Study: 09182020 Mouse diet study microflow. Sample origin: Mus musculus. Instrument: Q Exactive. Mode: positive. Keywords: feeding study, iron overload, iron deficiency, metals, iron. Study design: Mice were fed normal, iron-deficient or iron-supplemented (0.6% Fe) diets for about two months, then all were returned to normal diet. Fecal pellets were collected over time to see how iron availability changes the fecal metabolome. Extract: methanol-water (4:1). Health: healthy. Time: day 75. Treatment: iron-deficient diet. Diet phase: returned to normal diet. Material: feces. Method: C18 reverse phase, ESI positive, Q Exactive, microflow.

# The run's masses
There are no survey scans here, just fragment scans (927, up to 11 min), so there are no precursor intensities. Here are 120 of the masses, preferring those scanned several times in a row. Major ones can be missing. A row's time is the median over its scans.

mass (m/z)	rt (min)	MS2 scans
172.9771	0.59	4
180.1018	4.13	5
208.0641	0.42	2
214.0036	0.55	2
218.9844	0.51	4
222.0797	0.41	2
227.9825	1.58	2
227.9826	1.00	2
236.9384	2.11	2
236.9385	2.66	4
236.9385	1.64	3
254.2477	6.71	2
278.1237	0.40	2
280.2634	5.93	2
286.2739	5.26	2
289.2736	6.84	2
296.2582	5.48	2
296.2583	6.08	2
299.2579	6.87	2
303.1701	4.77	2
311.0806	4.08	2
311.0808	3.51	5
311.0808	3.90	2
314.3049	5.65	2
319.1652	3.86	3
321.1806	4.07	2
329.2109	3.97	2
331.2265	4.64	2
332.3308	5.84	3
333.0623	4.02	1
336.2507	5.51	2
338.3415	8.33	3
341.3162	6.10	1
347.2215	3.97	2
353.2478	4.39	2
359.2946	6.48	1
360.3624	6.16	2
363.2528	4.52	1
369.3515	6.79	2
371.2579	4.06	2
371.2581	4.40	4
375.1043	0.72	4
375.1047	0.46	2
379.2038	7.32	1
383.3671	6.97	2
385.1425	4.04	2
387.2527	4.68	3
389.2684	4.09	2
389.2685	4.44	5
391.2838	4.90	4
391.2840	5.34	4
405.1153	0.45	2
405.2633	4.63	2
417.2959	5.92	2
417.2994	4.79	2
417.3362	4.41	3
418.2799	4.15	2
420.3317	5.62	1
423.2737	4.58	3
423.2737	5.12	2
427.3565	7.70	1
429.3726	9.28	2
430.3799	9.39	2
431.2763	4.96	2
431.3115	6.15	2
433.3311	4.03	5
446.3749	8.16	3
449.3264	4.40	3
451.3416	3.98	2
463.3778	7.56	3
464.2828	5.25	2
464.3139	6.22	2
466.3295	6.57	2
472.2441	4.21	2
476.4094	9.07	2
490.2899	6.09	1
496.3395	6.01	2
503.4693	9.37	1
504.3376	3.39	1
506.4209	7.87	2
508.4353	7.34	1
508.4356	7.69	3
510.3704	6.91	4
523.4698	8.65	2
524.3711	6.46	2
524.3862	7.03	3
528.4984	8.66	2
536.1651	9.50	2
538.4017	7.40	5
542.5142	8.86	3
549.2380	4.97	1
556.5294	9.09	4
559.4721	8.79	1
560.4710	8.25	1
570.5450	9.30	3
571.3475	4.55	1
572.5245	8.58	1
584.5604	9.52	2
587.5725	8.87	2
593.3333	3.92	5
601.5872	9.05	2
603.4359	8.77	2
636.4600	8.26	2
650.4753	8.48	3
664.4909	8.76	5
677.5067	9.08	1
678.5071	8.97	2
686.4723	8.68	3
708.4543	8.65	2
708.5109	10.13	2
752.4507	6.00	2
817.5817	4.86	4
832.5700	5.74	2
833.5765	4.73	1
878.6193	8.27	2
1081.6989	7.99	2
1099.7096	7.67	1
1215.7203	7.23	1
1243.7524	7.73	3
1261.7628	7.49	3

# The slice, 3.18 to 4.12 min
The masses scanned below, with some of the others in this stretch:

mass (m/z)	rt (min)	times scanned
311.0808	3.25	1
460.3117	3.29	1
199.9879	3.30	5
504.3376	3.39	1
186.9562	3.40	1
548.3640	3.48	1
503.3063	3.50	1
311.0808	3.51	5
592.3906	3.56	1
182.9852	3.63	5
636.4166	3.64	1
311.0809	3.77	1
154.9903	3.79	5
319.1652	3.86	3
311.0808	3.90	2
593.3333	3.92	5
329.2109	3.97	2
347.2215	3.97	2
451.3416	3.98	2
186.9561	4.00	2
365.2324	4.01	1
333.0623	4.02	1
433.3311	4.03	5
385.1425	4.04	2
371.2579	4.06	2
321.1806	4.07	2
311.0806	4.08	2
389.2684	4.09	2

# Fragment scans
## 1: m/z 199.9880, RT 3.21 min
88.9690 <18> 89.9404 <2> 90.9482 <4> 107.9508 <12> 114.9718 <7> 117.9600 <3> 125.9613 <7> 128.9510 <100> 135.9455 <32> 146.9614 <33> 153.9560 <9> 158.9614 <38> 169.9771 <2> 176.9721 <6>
Likely inorganic or metal-containing ion. Estimated probability 0.80.

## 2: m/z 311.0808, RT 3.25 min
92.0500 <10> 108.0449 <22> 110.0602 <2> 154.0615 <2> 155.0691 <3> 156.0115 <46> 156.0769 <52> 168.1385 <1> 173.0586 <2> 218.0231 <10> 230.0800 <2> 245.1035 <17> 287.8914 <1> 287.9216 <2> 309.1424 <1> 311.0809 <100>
Sulfadimethoxine, C12H14N4O4S, [M+H]+, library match (level 2). SMILES c1(S(=O)(=O)Nc2cc(OC)nc(OC)n2)ccc(N)cc1. (Benzenoids / Benzene and substituted derivatives).
Peak formulas, by exact mass: 92.0500 C6H6N+ (piece *c1ccc(N)cc1); 108.0449 C6H6NO+; 110.0602 C6H8NO+; 154.0615 C6H8N3O2+ (piece *Nc1cc(OC)nc(OC)n1); 156.0115 C6H6NO2S+ (piece *S(=O)(=O)c1ccc(N)cc1); 156.0769 C6H10N3O2+ (piece *Nc1cc(OC)nc(OC)n1); 218.0231 C6H8N3O4S+ (piece *S(=O)(=O)Nc1cc(OC)nc(OC)n1); 245.1035 C12H13N4O2+ (H2O2S lost); 311.0809 precursor

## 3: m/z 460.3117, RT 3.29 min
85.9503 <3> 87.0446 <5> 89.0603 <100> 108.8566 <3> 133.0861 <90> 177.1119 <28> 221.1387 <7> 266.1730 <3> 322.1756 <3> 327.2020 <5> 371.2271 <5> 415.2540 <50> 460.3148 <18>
Tentatively PEG-10EO, CCOCCOCCOCCOCCOCCOCCOCCOCCOCCO (C20H42O10, [M+NH4]+). Estimated probability 0.54. Likely class: Organooxygen compounds.
Peak formulas, by exact mass: 87.0446 C4H7O2+; 89.0603 C4H9O2+; 133.0861 C6H13O3+; 177.1119 C8H17O4+; 221.1387 C10H21O5+; 327.2020 C14H31O8+; 371.2271 C16H35O9+ (C4H11NO lost); 415.2540 C18H39O10+ (C2H7N lost); 460.3148 precursor
Possible structures for C20H42O10 [M+NH4]+ (probability): PEG-10EO, CCOCCOCCOCCOCCOCCOCCOCCOCCOCCO, p=54%; not listed, p=46%

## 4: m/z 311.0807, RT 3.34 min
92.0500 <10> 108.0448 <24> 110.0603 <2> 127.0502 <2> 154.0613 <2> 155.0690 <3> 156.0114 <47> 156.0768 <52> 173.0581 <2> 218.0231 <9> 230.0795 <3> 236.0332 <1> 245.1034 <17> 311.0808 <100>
[M+H]+ of Sulfadimethoxine (C12H14N4O4S); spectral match. COc1cc(NS(=O)(=O)c2ccc(N)cc2)nc(OC)n1 A positional isomer or stereoisomer could give the same spectrum. Compound class: Benzenoids > Benzene and substituted derivatives.
Peak formulas, by exact mass: 92.0500 C6H6N+ (piece *c1ccc(N)cc1); 108.0448 C6H6NO+; 110.0603 C6H8NO+; 127.0502 C5H7N2O2+; 154.0613 C6H8N3O2+ (piece *Nc1cc(OC)nc(OC)n1); 156.0114 C6H6NO2S+ (piece *S(=O)(=O)c1ccc(N)cc1); 156.0768 C6H10N3O2+ (piece *Nc1cc(OC)nc(OC)n1); 218.0231 C6H8N3O4S+ (piece *S(=O)(=O)Nc1cc(OC)nc(OC)n1); 245.1034 C12H13N4O2+ (H2O2S lost); 311.0808 precursor

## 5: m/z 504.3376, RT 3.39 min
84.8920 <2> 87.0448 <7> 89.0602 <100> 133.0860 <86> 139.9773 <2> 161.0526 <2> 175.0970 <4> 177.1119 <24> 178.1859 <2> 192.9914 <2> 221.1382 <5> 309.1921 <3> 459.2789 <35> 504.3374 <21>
Tentatively CCOCCOCCOCCOCCOCCOCCOCCOCCOCCOCCO (C22H46O11, [M+NH4]+). Estimated probability 0.64. Likely class: Organooxygen compounds.
Peak formulas, by exact mass: 87.0448 C4H7O2+; 89.0602 C4H9O2+; 133.0860 C6H13O3+; 175.0970 C8H15O4+; 177.1119 C8H17O4+; 221.1382 C10H21O5+; 504.3374 precursor
Possible structures for C22H46O11 [M+NH4]+ (probability): CCOCCOCCOCCOCCOCCOCCOCCOCCOCCOCCO, p=64%; OCCOCCOCCOCCOCCCCOCCOCCOCCOCCOCCO, p=3%; not listed, p=33%

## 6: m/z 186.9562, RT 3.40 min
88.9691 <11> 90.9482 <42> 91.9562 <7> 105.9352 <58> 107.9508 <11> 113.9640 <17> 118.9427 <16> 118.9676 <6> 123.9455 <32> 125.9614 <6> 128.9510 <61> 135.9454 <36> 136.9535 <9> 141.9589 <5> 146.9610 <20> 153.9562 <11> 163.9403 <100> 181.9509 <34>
Likely inorganic or metal-containing ion. Estimated probability 0.80.

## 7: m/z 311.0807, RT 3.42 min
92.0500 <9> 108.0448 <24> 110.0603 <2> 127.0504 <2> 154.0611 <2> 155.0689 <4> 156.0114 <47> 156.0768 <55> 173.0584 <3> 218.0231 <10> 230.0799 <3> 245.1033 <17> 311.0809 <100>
Putatively Sulfadimethoxine (C12H14N4O4S, [M+H]+): COc1cc(NS(=O)(=O)c2ccc(N)cc2)nc(OC)n1.
Peak formulas, by exact mass: 92.0500 C6H6N+ (piece *c1ccc(N)cc1); 108.0448 C6H6NO+; 110.0603 C6H8NO+; 127.0504 C5H7N2O2+; 154.0611 C6H8N3O2+ (piece *Nc1cc(OC)nc(OC)n1); 156.0114 C6H6NO2S+ (piece *S(=O)(=O)c1ccc(N)cc1); 156.0768 C6H10N3O2+ (piece *Nc1cc(OC)nc(OC)n1); 218.0231 C6H8N3O4S+ (piece *S(=O)(=O)Nc1cc(OC)nc(OC)n1); 245.1033 C12H13N4O2+ (H2O2S lost); 311.0809 precursor

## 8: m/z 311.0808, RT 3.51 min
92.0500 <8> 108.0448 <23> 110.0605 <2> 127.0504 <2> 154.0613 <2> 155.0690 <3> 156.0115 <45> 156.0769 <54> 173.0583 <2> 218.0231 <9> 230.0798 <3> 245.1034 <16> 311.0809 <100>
Neutral formula C12H14N4O4S ([M+H]+); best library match Sulfadimethoxine, SMILES COc1cc(NS(=O)(=O)c2ccc(N)cc2)nc(OC)n1.
Peak formulas, by exact mass: 92.0500 C6H6N+ (piece *c1ccc(N)cc1); 108.0448 C6H6NO+; 110.0605 C6H8NO+; 127.0504 C5H7N2O2+; 154.0613 C6H8N3O2+ (piece *Nc1cc(OC)nc(OC)n1); 156.0115 C6H6NO2S+ (piece *S(=O)(=O)c1ccc(N)cc1); 156.0769 C6H10N3O2+ (piece *Nc1cc(OC)nc(OC)n1); 218.0231 C6H8N3O4S+ (piece *S(=O)(=O)Nc1cc(OC)nc(OC)n1); 245.1034 C12H13N4O2+ (H2O2S lost); 311.0809 precursor

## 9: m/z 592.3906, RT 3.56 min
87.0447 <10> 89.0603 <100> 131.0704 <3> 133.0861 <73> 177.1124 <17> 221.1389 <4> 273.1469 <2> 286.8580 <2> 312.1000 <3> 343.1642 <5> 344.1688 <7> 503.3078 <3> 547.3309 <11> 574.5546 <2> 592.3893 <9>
C26H58NO13+; most likely C26H54O13 as [M+NH4]+. No structure assigned. Estimated probability 0.76. Likely class: Organooxygen compounds.
Peak formulas, by exact mass: 87.0447 C4H7O2+; 89.0603 C4H9O2+; 133.0861 C6H13O3+; 177.1124 C8H17O4+; 592.3893 precursor
Possible structures for C26H54O13 [M+NH4]+ (probability): CCOCCOCCOCCOCCOCCOCCOCCOCCOCCOCCOCCOCCO, p=43%; OCCOCCOCCOCCOCCOCCCCOCCOCCOCCOCCOCCOCCO, p=5%; not listed, p=52%

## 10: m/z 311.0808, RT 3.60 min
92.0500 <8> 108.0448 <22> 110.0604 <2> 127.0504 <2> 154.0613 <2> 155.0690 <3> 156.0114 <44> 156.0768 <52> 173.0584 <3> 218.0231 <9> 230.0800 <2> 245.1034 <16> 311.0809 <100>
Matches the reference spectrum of Sulfadimethoxine. Formula C12H14N4O4S, ion [M+H]+, structure COc1cc(NS(=O)(=O)c2ccc(N)cc2)nc(OC)n1.
Peak formulas, by exact mass: 92.0500 C6H6N+ (piece *c1ccc(N)cc1); 108.0448 C6H6NO+; 110.0604 C6H8NO+; 127.0504 C5H7N2O2+; 154.0613 C6H8N3O2+ (piece *Nc1cc(OC)nc(OC)n1); 156.0114 C6H6NO2S+ (piece *S(=O)(=O)c1ccc(N)cc1); 156.0768 C6H10N3O2+ (piece *Nc1cc(OC)nc(OC)n1); 218.0231 C6H8N3O4S+ (piece *S(=O)(=O)Nc1cc(OC)nc(OC)n1); 245.1034 C12H13N4O2+ (H2O2S lost); 311.0809 precursor

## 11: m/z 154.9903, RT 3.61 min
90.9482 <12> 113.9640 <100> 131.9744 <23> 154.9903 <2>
Likely inorganic or metal-containing ion. Estimated probability 0.65.

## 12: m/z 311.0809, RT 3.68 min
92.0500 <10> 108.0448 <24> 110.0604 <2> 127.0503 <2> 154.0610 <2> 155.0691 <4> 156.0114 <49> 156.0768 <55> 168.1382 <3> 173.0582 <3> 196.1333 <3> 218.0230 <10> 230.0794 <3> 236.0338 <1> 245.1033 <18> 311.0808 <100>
Neutral formula C12H14N4O4S ([M+H]+); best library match Sulfadimethoxine, SMILES O=S(=O)(Nc1cc(OC)nc(OC)n1)c1ccc(N)cc1. Class: Benzenoids / Benzene and substituted derivatives.
Peak formulas, by exact mass: 92.0500 C6H6N+ (piece *c1ccc(N)cc1); 108.0448 C6H6NO+; 110.0604 C6H8NO+; 127.0503 C5H7N2O2+; 154.0610 C6H8N3O2+ (piece *Nc1cc(OC)nc(OC)n1); 156.0114 C6H6NO2S+ (piece *S(=O)(=O)c1ccc(N)cc1); 156.0768 C6H10N3O2+ (piece *Nc1cc(OC)nc(OC)n1); 218.0230 C6H8N3O4S+ (piece *S(=O)(=O)Nc1cc(OC)nc(OC)n1); 245.1033 C12H13N4O2+ (H2O2S lost); 311.0808 precursor

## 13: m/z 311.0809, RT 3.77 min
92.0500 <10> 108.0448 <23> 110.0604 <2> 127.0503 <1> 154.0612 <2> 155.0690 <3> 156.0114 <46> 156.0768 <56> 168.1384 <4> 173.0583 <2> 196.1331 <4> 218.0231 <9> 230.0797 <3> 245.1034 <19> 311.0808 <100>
[M+H]+, C12H14N4O4S, COc1cc(NS(=O)(=O)c2ccc(N)cc2)nc(OC)n1, Sulfadimethoxine [level 2].
Peak formulas, by exact mass: 92.0500 C6H6N+ (piece *c1ccc(N)cc1); 108.0448 C6H6NO+; 110.0604 C6H8NO+; 127.0503 C5H7N2O2+; 154.0612 C6H8N3O2+ (piece *Nc1cc(OC)nc(OC)n1); 156.0114 C6H6NO2S+ (piece *S(=O)(=O)c1ccc(N)cc1); 156.0768 C6H10N3O2+ (piece *Nc1cc(OC)nc(OC)n1); 218.0231 C6H8N3O4S+ (piece *S(=O)(=O)Nc1cc(OC)nc(OC)n1); 245.1034 C12H13N4O2+ (H2O2S lost); 311.0808 precursor

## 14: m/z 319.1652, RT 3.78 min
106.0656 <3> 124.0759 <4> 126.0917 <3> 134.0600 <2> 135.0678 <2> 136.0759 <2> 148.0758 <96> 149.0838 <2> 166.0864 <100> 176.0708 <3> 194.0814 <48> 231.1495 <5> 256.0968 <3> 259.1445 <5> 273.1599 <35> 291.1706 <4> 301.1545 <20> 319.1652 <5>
C17H23N2O4+; most likely C17H22N2O4 as [M+H]+. No structure assigned. Estimated probability 0.95.
Peak formulas, by exact mass: 148.0758 C9H10NO+; 166.0864 C9H12NO2+; 194.0814 C10H12NO3+; 231.1495 C14H19N2O+ (C3H4O3 lost); 259.1445 C15H19N2O2+ (C2H4O2 lost); 273.1599 C16H21N2O2+ (CH2O2 lost); 291.1706 C16H23N2O3+ (CO lost); 301.1545 C17H21N2O3+ (H2O lost); 319.1652 precursor

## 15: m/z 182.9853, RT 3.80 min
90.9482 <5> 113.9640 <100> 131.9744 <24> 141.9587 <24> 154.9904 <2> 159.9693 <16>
Likely inorganic or metal-containing ion. Estimated probability 0.80.

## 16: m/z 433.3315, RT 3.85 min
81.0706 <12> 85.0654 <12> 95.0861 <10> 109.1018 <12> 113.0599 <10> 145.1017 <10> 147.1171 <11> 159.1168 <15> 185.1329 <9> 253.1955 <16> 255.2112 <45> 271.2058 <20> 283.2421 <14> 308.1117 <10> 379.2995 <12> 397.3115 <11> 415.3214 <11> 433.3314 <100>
Composition C27H45O4+; not identified further. Estimated probability 1.00.
Peak formulas, by exact mass: 81.0706 C6H9+; 85.0654 C5H9O+; 95.0861 C7H11+; 109.1018 C8H13+; 113.0599 C6H9O2+; 145.1017 C11H13+; 147.1171 C11H15+; 159.1168 C12H15+; 185.1329 C14H17+; 255.2112 C19H27+; 271.2058 C19H27O+; 283.2421 C21H31+; 379.2995 C27H39O+ (3 H2O lost); 397.3115 C27H41O2+ (2 H2O lost); 415.3214 C27H43O3+ (H2O lost); 433.3314 precursor

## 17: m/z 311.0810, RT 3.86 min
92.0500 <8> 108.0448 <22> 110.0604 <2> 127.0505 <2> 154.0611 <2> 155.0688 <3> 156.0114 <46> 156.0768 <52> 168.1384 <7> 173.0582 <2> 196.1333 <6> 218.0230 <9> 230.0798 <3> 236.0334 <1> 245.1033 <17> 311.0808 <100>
Sulfadimethoxine, C12H14N4O4S, [M+H]+, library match (level 2). SMILES S(=O)(=O)(Nc1cc(OC)nc(OC)n1)c1ccc(N)cc1.
Peak formulas, by exact mass: 92.0500 C6H6N+ (piece *c1ccc(N)cc1); 108.0448 C6H6NO+; 110.0604 C6H8NO+; 127.0505 C5H7N2O2+; 154.0611 C6H8N3O2+ (piece *Nc1cc(OC)nc(OC)n1); 156.0114 C6H6NO2S+ (piece *S(=O)(=O)c1ccc(N)cc1); 156.0768 C6H10N3O2+ (piece *Nc1cc(OC)nc(OC)n1); 218.0230 C6H8N3O4S+ (piece *S(=O)(=O)Nc1cc(OC)nc(OC)n1); 245.1033 C12H13N4O2+ (H2O2S lost); 311.0808 precursor

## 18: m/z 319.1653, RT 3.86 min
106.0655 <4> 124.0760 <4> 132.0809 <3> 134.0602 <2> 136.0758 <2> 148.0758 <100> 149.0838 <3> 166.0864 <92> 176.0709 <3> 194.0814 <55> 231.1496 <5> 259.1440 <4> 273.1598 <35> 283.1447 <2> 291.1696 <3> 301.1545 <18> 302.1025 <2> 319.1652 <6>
C17H23N2O4+; most likely C17H22N2O4 as [M+H]+. No structure assigned. Estimated probability 0.95.
Peak formulas, by exact mass: 124.0760 C7H10NO+; 148.0758 C9H10NO+; 166.0864 C9H12NO2+; 194.0814 C10H12NO3+; 231.1496 C14H19N2O+ (C3H4O3 lost); 273.1598 C16H21N2O2+ (CH2O2 lost); 301.1545 C17H21N2O3+ (H2O lost); 319.1652 precursor

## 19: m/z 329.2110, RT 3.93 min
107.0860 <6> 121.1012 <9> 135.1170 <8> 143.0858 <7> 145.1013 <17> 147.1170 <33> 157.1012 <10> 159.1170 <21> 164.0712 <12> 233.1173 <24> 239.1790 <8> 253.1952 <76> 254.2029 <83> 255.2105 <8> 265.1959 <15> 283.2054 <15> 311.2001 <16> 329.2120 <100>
Composition C21H29O3+; not identified further. Estimated probability 1.00. Likely class: Steroids and steroid derivatives.
Peak formulas, by exact mass: 107.0860 C8H11+; 121.1012 C9H13+; 135.1170 C10H15+; 143.0858 C11H11+; 145.1013 C11H13+; 147.1170 C11H15+; 157.1012 C12H13+; 159.1170 C12H15+; 233.1173 C14H17O3+ (C7H12 lost); 239.1790 C18H23+ (C3H6O3 lost); 253.1952 C19H25+ (C2H4O3 lost); 254.2029 C19H26+•; 255.2105 C19H27+ (C2H2O3 lost); 265.1959 C20H25+ (CH2O2 + H2O lost); 283.2054 C20H27O+ (CH2O2 lost); 329.2120 precursor

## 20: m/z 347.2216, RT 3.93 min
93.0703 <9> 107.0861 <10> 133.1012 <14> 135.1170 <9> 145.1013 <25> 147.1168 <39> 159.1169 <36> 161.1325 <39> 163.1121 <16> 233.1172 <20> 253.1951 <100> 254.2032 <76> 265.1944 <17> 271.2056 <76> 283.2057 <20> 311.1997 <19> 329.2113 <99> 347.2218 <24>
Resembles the [M+H-H2O]+ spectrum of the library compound (CC1(C(=O)O)CCCC2(C)C1CCC13CC(CCC21)C1(CO)OC31, m/z 317.2111); the precursor differs by +CH2O. That gives C21H31O4+. The scaffold is a hypothesis.
Peak formulas, by exact mass: 93.0703 C7H9+; 107.0861 C8H11+; 133.1012 C10H13+; 135.1170 C10H15+; 145.1013 C11H13+; 147.1168 C11H15+; 159.1169 C12H15+; 163.1121 C11H15O+; 253.1951 C19H25+ (C2H6O4 lost); 254.2032 C19H26+•; 271.2056 C19H27O+ (C2H4O3 lost); 283.2057 C20H27O+ (CH2O2 + H2O lost); 329.2113 C21H29O3+ (H2O lost); 347.2218 precursor

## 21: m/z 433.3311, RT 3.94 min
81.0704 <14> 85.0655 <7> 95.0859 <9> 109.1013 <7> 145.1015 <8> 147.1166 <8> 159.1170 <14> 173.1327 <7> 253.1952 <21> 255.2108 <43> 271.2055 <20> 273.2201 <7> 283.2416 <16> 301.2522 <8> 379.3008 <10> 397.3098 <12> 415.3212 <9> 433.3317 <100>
Composition C27H45O4+; not identified further. Estimated probability 1.00.
Peak formulas, by exact mass: 81.0704 C6H9+; 85.0655 C5H9O+; 95.0859 C7H11+; 109.1013 C8H13+; 145.1015 C11H13+; 147.1166 C11H15+; 159.1170 C12H15+; 173.1327 C13H17+; 255.2108 C19H27+; 271.2055 C19H27O+; 379.3008 C27H39O+ (3 H2O lost); 397.3098 C27H41O2+ (2 H2O lost); 415.3212 C27H43O3+ (H2O lost); 433.3317 precursor

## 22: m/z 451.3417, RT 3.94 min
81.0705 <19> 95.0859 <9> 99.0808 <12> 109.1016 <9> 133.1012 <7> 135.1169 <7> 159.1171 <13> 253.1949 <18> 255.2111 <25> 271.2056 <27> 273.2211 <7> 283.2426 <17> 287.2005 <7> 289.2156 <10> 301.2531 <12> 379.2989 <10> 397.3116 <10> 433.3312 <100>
Composition C27H47O5+; not identified further. Estimated probability 0.97.
Peak formulas, by exact mass: 81.0705 C6H9+; 95.0859 C7H11+; 99.0808 C6H11O+; 109.1016 C8H13+; 133.1012 C10H13+; 135.1169 C10H15+; 159.1171 C12H15+; 273.2211 C19H29O+; 301.2531 C21H33O+; 397.3116 C27H41O2+ (3 H2O lost); 433.3312 C27H45O4+ (H2O lost)

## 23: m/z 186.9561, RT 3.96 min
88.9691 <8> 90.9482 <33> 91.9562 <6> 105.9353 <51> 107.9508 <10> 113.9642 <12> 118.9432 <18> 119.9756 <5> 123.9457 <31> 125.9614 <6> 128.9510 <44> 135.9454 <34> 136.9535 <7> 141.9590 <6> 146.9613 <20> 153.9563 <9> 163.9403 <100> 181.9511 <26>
Likely inorganic or metal-containing ion. Estimated probability 0.80.

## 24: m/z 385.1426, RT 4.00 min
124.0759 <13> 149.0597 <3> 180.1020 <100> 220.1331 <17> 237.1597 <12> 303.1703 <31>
Formula candidates: C17H25N2O6S+ 0.73. The first would be C17H24N2O6S as [M+H]+. Under C17H25N2O6S+: assigned ions: 303.1703 C17H23N2O3+, 237.1597 C13H21N2O2+, 220.1331 C13H18NO2+, 180.1020 C10H14NO2+, 124.0759 C7H10NO+. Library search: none.

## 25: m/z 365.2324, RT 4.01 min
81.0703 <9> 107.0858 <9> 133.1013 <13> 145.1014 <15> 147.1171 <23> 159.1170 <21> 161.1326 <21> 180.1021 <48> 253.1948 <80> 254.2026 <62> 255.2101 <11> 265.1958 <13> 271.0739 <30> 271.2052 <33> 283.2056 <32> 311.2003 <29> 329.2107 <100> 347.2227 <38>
C21H33O5+; most likely C21H32O5 as [M+H]+. No structure assigned. Estimated probability 0.92. Likely class: Steroids and steroid derivatives.
Peak formulas, by exact mass: 81.0703 C6H9+; 107.0858 C8H11+; 133.1013 C10H13+; 145.1014 C11H13+; 147.1171 C11H15+; 159.1170 C12H15+; 161.1326 C12H17+; 253.1948 C19H25+; 254.2026 C19H26+•; 265.1958 C20H25+; 283.2056 C20H27O+; 311.2003 C21H27O2+ (3 H2O lost); 347.2227 C21H31O4+ (H2O lost)

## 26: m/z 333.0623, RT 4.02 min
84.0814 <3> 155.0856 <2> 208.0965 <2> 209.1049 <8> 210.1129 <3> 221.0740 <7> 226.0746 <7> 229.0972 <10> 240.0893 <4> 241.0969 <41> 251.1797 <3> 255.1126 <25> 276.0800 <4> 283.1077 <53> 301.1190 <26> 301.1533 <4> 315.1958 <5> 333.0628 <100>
Composition C12H14N4NaO4S+; not identified further. Another ion of the same compound would help confirm this.

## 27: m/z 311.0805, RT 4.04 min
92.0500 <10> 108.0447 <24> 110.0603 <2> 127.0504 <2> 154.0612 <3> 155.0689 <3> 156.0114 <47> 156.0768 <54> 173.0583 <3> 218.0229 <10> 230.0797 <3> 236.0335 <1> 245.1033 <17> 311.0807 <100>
Sulfadimethoxine, C12H14N4O4S, [M+H]+, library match (level 2). SMILES COc1cc(NS(=O)(=O)c2ccc(N)cc2)nc(OC)n1.
Peak formulas, by exact mass: 92.0500 C6H6N+ (piece *c1ccc(N)cc1); 108.0447 C6H6NO+; 110.0603 C6H8NO+; 127.0504 C5H7N2O2+; 154.0612 C6H8N3O2+ (piece *Nc1cc(OC)nc(OC)n1); 156.0114 C6H6NO2S+ (piece *S(=O)(=O)c1ccc(N)cc1); 156.0768 C6H10N3O2+ (piece *Nc1cc(OC)nc(OC)n1); 218.0229 C6H8N3O4S+ (piece *S(=O)(=O)Nc1cc(OC)nc(OC)n1); 245.1033 C12H13N4O2+ (H2O2S lost); 311.0807 precursor

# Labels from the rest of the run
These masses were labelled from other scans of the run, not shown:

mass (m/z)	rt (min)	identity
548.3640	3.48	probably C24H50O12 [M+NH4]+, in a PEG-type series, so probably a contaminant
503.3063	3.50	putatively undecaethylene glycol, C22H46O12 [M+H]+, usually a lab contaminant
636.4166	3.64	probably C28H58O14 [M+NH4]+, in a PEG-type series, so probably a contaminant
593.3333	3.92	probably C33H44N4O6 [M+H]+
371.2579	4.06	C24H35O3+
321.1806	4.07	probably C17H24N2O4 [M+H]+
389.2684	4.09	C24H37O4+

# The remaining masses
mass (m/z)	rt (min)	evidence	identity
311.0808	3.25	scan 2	putatively Sulfadimethoxine, C12H14N4O4S [M+H]+, often an added standard
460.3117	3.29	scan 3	tentatively PEG-10EO, C20H42O10 [M+NH4]+, usually a lab contaminant
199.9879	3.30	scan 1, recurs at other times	probably an inorganic or metal-containing ion (perhaps background, or a peak's tail)
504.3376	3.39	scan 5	tentatively CCOCCOCCOCCOCCOCCOCCOCCOCCOCCOCCO, C22H46O11 [M+NH4]+, usually a lab contaminant
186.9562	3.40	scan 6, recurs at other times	probably an inorganic or metal-containing ion (perhaps background, or a peak's tail)
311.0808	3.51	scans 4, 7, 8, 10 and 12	putatively Sulfadimethoxine, C12H14N4O4S [M+H]+, often an added standard
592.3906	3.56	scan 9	probably C26H54O13 [M+NH4]+, in a PEG-type series, so probably a contaminant
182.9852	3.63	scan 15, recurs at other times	probably an inorganic or metal-containing ion (perhaps background, or a peak's tail)
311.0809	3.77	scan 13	putatively Sulfadimethoxine, C12H14N4O4S [M+H]+, often an added standard
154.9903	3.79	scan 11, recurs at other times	probably an inorganic or metal-containing ion (perhaps background, or a peak's tail)
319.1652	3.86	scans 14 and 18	probably C17H22N2O4 [M+H]+
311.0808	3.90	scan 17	putatively Sulfadimethoxine, C12H14N4O4S [M+H]+, often an added standard
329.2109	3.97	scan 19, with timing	probably [M+H-2H2O]+ of the molecule that gives 365.2324 (C21H32O5)
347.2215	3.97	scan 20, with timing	probably [M+H-H2O]+ of the molecule that gives 365.2324 (C21H32O5)
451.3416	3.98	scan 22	C27H47O5+
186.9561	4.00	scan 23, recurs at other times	probably an inorganic or metal-containing ion (perhaps background, or a peak's tail)
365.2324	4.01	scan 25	probably C21H32O5 [M+H]+
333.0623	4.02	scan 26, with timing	probably [M+Na]+ of the molecule that gives 311.0806 (putatively Sulfadimethoxine), often an added standard
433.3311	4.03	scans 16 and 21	C27H45O4+
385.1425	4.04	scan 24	unlabelled
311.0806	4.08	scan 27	putatively Sulfadimethoxine, C12H14N4O4S [M+H]+, often an added standard

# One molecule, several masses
- At 4.01 min, 3 masses probably come from one molecule, C21H32O5: 365.2324 [M+H]+, 347.2215 [M+H-H2O]+ and 329.2109 [M+H-2H2O]+.
- At 4.08 min, 2 masses probably come from one molecule, putatively Sulfadimethoxine (C12H14N4O4S), often an added standard: 311.0806 [M+H]+ and 333.0623 [M+Na]+.